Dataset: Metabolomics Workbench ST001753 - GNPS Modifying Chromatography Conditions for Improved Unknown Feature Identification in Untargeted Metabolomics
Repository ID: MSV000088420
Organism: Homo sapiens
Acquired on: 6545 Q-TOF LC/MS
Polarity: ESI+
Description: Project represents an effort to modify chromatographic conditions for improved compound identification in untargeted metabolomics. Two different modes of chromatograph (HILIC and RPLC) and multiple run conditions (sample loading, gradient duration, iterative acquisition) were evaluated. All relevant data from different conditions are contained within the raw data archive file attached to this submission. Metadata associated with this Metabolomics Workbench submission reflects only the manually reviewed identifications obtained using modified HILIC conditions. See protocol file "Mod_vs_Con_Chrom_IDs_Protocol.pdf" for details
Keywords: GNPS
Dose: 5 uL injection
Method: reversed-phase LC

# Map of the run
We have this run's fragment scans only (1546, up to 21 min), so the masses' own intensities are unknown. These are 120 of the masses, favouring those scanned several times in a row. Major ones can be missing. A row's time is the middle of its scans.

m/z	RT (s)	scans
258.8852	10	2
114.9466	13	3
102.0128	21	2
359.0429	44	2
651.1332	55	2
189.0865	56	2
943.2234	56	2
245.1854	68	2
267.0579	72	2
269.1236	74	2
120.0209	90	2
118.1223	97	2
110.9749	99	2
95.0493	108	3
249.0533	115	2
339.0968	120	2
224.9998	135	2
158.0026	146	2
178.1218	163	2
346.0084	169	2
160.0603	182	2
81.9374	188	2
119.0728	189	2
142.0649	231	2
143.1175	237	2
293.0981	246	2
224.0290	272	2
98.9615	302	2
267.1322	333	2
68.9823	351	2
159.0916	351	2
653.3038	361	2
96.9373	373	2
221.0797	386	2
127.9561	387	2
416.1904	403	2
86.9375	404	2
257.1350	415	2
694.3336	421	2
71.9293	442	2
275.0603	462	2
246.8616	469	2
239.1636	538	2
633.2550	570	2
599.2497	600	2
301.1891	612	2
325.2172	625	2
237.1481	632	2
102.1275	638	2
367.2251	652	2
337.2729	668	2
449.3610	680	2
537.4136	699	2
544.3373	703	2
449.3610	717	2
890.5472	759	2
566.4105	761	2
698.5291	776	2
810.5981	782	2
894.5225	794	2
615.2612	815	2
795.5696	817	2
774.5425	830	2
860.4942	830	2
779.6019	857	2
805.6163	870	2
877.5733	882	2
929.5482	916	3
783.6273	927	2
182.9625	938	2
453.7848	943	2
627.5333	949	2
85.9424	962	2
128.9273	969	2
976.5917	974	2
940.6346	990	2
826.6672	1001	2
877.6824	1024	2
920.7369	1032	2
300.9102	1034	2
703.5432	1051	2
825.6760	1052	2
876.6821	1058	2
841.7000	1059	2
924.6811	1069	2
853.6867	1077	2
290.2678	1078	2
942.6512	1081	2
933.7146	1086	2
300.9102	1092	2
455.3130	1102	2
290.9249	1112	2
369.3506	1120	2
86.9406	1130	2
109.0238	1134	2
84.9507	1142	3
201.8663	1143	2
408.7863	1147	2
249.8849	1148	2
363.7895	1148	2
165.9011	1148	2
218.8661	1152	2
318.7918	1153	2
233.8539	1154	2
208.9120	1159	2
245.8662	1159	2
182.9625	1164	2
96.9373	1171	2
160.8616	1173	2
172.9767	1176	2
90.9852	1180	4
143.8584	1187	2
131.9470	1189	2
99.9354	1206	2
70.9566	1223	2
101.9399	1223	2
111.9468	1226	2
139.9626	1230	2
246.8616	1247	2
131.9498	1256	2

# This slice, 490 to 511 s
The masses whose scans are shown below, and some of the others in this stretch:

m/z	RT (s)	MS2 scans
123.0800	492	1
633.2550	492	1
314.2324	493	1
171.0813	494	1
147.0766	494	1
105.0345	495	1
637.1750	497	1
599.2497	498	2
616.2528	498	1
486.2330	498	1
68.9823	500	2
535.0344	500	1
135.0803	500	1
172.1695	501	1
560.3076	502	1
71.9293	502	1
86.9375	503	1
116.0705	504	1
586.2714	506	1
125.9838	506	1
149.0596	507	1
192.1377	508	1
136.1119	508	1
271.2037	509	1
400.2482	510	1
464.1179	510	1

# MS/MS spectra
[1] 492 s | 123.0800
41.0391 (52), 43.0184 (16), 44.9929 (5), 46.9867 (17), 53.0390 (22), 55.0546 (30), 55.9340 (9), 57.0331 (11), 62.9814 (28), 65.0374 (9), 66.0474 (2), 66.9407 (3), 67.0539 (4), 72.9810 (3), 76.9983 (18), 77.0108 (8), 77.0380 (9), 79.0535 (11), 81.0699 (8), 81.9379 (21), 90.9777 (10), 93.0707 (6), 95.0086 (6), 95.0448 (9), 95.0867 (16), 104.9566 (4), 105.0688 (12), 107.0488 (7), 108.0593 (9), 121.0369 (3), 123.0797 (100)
Ion formula C8H11O+; adduct and structure open.
Annotated peaks: 41.0391 C3H5+ loss of C5H6O; 43.0184 C2H3O+ loss of C6H8; 53.0390 C4H5+ loss of C4H6O; 55.0546 C4H7+ loss of C4H4O; 57.0331 C3H5O+ loss of C5H6; 65.0374 C5H5+ loss of C3H6O; 67.0539 C5H7+ loss of C3H4O; 77.0380 C6H5+ loss of C2H6O; 79.0535 C6H7+ loss of C2H4O; 81.0699 C6H9+ loss of C2H2O; 105.0688 C8H9+ loss of H2O; 107.0488 C7H7O+ loss of CH4; 123.0797 C8H11O+ precursor

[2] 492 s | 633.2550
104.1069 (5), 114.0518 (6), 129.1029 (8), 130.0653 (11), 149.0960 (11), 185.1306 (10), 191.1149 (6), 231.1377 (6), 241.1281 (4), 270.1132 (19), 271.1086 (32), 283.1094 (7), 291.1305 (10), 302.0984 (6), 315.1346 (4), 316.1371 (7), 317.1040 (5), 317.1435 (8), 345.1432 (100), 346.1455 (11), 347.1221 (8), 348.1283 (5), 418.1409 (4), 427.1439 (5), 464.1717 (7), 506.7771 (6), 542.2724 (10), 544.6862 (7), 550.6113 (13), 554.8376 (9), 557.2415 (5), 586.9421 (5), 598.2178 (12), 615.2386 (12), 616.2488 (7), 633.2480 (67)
Precursor loses H2O to 615.2386. By mass alone: 149.0960 C10H13O+, 130.0653 C9H8N+, 104.1069 C5H14NO+.

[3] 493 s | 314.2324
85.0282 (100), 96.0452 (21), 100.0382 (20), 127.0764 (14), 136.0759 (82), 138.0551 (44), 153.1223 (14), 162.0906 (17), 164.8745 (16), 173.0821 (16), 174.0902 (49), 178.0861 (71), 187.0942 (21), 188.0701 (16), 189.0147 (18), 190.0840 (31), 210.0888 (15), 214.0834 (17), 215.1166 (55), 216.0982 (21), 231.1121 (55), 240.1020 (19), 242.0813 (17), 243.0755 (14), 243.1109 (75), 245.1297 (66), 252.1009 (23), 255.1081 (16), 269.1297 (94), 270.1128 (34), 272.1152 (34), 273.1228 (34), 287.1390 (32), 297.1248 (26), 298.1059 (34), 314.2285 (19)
Ion formula probably C17H32NO4+. Much of the strong signal is not assigned to this ion.

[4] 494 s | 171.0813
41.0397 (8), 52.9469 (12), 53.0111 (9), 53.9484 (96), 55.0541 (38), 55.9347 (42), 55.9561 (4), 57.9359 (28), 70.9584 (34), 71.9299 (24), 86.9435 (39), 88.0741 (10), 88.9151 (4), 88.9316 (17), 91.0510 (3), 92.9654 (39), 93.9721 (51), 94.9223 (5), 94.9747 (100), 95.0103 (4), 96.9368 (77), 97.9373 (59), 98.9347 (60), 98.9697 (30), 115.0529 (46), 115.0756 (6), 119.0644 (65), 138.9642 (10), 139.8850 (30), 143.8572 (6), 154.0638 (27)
No annotation.

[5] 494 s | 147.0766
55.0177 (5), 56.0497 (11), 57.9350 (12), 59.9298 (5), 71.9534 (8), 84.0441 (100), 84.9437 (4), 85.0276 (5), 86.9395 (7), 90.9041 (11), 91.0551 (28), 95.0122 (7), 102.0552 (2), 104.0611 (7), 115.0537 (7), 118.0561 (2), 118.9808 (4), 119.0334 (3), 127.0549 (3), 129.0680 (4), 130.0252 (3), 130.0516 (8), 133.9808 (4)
C5H11N2O3+; most likely C5H10N2O3 as [M+H]+. No structure assigned.
Chance of each structure for C5H10N2O3 [M+H]+: Glutamine, NC(=O)CCC(N)C(=O)O 19%; not listed 81%
Annotated peaks: 55.0177 C3H3O+ loss of C2H8N2O2; 56.0497 C3H6N+ loss of C2H5NO3; 84.0441 C4H6NO+ loss of CH5NO2; 85.0276 C4H5O2+ loss of CH6N2O

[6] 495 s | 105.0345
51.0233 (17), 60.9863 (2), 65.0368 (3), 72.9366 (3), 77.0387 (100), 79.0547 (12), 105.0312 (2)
Ion formula probably C7H5O+.
Annotated peaks: 51.0233 C4H3+ loss of C3H2O; 77.0387 C6H5+ loss of CO

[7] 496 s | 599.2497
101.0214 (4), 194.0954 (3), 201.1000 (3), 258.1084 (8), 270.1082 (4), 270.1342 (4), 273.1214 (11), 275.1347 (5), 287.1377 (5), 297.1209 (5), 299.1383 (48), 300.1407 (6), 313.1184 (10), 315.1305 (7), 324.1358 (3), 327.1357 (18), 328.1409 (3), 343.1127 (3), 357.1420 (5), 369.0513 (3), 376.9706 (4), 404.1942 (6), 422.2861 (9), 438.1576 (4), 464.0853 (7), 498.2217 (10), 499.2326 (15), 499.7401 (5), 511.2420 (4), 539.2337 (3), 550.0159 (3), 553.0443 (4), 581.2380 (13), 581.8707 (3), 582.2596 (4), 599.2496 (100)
Ion formula probably C33H35N4O7+. Class: Tetrapyrroles and derivatives.
Annotated peaks: 194.0954 C14H12N+; 201.1000 C12H13N2O+; 273.1214 C15H17N2O3+; 287.1377 C16H19N2O3+; 297.1209 C17H17N2O3+; 299.1383 C17H19N2O3+; 324.1358 C23H18NO+; 327.1357 C23H19O2+; 357.1420 C19H21N2O5+; 404.1942 C24H26N3O3+ loss of C9H9NO4; 438.1576 C30H20N3O+; 499.2326 C29H31N4O4+ loss of C4H4O3; 581.2380 C33H33N4O6+ loss of H2O; 599.2496 C33H35N4O7+ precursor

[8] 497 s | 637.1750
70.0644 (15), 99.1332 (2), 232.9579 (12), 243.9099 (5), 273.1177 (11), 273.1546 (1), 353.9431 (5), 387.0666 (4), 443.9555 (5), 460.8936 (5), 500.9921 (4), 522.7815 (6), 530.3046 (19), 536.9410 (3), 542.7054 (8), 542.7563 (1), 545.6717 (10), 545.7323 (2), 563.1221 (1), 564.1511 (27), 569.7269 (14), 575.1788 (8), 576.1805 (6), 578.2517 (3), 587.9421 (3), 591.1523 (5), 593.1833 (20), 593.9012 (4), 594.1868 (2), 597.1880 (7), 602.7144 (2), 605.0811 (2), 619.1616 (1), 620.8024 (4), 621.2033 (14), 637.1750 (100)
Precursor loses CO2 to 593.1833. By mass alone: 70.0644 C4H8N+. Possible markers: 70.0644 (proline immonium).

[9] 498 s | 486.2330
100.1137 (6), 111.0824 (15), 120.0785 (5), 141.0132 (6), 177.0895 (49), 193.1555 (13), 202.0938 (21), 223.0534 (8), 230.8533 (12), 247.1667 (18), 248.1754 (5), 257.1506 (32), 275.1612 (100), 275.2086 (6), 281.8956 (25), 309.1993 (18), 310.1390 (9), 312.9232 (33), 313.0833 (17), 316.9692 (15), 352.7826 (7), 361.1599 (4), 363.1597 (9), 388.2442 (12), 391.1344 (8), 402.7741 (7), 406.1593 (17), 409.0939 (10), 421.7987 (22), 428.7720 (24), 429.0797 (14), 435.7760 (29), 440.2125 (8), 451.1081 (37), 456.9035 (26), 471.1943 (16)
Ion formula probably C23H36NO10+. Much of the strong signal is not assigned to this ion.

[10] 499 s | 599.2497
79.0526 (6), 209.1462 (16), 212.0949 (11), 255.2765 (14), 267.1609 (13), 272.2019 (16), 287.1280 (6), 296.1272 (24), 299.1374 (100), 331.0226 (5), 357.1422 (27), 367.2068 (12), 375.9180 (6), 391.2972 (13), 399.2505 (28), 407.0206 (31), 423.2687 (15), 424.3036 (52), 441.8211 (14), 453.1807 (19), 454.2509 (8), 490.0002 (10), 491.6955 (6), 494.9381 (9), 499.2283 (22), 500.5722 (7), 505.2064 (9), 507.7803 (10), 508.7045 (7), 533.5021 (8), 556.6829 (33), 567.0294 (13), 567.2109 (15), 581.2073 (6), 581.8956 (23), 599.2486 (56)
Ion formula probably C33H35N4O7+. This scan alone may not settle the call.

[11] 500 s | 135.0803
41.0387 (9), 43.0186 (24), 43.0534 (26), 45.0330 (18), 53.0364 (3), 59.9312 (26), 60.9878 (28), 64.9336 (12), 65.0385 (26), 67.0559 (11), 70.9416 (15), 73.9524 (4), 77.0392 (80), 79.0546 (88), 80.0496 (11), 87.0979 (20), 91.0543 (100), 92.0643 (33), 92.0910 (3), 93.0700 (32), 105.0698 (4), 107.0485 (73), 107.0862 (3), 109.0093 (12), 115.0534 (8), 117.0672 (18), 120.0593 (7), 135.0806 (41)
Ion formula C9H11O+; adduct and structure open.
Annotated peaks: 41.0387 C3H5+ loss of C6H6O; 43.0186 C2H3O+ loss of C7H8; 43.0534 C3H7+ loss of C6H4O; 45.0330 C2H5O+ loss of C7H6; 65.0385 C5H5+ loss of C4H6O; 77.0392 C6H5+ loss of C3H6O; 79.0546 C6H7+ loss of C3H4O; 91.0543 C7H7+ loss of C2H4O; 93.0700 C7H9+ loss of C2H2O; 107.0485 C7H7O+ loss of C2H4; 135.0806 C9H11O+ precursor

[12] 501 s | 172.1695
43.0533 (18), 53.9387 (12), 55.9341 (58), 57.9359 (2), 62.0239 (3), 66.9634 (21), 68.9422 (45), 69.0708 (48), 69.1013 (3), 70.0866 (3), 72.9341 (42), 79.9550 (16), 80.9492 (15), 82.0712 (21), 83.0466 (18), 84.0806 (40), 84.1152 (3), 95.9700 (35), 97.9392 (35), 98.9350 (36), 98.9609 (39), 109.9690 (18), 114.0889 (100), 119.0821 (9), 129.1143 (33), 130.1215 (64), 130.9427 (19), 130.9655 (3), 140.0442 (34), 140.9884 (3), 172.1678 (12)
C10H22NO+; most likely C10H21NO as [M+H]+. No structure assigned. Much of the strong signal is not assigned to this ion.

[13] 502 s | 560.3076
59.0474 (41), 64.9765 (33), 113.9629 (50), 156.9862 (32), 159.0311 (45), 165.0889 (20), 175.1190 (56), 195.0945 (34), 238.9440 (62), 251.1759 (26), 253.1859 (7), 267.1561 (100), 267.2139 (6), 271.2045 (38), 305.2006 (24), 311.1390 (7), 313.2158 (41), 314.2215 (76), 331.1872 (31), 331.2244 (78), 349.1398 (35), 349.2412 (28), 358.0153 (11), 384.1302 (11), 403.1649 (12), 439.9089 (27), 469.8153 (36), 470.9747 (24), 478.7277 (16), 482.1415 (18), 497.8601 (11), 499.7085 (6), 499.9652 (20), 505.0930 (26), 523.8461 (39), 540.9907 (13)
Ion formula probably C27H46NO11+.

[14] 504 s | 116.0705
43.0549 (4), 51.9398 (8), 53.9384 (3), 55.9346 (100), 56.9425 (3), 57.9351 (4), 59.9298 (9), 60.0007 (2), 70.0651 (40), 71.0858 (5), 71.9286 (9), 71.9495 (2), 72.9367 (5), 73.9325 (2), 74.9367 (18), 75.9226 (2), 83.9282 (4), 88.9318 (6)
Ion formula C5H10NO2+; adduct and structure open. Much of the strong signal is not assigned to this ion.

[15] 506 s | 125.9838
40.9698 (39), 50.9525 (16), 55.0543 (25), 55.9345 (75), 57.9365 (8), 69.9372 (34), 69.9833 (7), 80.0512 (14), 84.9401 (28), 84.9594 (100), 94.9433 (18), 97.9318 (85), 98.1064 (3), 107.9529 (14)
Likely inorganic or metal-containing ion.

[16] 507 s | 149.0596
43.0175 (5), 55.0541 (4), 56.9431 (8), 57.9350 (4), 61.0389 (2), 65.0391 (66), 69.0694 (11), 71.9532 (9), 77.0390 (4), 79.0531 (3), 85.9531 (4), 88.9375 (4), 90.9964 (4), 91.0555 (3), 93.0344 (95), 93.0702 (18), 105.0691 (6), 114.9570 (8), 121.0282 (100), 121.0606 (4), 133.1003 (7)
Ion formula C9H9O2+; adduct and structure open.
Chance of each structure for C9H10O3 [M+H-H2O]+: 4-ethoxybenzoic acid, CCOc1ccc(C(=O)O)cc1 7%; 2-Ethoxybenzoic acid, CCOc1ccccc1C(=O)O 6%; Ethyl salicylate, CCOC(=O)c1ccccc1O 3%; not listed 84%
Annotated peaks: 43.0175 C2H3O+ loss of C7H6O; 65.0391 C5H5+ loss of C4H4O2; 77.0390 C6H5+ loss of C3H4O2; 93.0702 C7H9+ loss of C2O2; 105.0691 C8H9+ loss of CO2; 121.0282 C7H5O2+ loss of C2H4

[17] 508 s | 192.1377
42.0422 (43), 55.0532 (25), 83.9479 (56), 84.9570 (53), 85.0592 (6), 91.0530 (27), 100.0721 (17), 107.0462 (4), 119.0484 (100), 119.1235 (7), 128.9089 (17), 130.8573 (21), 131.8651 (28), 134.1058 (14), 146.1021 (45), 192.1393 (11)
Ion formula C12H18NO+; adduct and structure open. Much of the strong signal is not assigned to this ion.

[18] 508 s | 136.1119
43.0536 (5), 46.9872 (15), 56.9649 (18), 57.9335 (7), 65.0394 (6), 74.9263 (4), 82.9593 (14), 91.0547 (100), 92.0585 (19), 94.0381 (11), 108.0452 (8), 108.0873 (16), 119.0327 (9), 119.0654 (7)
Ion formula C9H14N+; adduct and structure open.
Annotated peaks: 43.0536 C3H7+ loss of C6H7N; 65.0394 C5H5+ loss of C4H9N; 91.0547 C7H7+ loss of C2H7N

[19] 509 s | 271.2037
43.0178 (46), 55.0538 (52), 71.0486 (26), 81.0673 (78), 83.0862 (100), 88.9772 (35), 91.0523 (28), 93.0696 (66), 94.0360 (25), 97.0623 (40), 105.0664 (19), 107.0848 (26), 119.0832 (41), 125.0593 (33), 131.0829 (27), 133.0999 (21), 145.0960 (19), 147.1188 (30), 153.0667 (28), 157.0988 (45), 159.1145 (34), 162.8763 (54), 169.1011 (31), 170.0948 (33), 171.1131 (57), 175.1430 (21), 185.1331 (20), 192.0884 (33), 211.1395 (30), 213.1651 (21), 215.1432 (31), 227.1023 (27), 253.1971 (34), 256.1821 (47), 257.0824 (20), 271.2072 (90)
By mass alone: 169.1011 C13H13+, 133.0999 C10H13+, 107.0848 C8H11+, 93.0696 C7H9+, 83.0862 C6H11+, 55.0538 C4H7+, 43.0178 C2H3O+.

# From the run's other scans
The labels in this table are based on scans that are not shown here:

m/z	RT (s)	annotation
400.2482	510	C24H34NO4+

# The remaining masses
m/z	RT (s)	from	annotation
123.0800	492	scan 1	C8H11O+
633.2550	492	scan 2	not assigned
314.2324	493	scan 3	tentatively C17H32NO4+ (the spectrum may be mixed)
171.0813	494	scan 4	not assigned
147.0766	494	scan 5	probably C5H10N2O3 [M+H]+
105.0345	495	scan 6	tentatively C7H5O+
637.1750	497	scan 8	not assigned
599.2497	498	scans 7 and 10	tentatively C33H35N4O7+
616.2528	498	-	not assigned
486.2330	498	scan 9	tentatively C23H36NO10+ (the spectrum may be mixed)
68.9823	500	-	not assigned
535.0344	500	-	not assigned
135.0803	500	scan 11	C9H11O+
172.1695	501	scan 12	probably C10H21NO [M+H]+ (the spectrum may be mixed)
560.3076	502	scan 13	tentatively C27H46NO11+
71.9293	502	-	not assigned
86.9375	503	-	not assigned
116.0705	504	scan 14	probably C5H10NO2+ (the spectrum may be mixed)
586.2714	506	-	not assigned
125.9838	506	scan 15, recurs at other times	probably an inorganic or metal-containing ion (perhaps background, or a peak's tail)
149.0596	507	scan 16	C9H9O2+
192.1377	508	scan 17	probably C12H18NO+ (the spectrum may be mixed)
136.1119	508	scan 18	C9H14N+
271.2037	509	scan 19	not assigned
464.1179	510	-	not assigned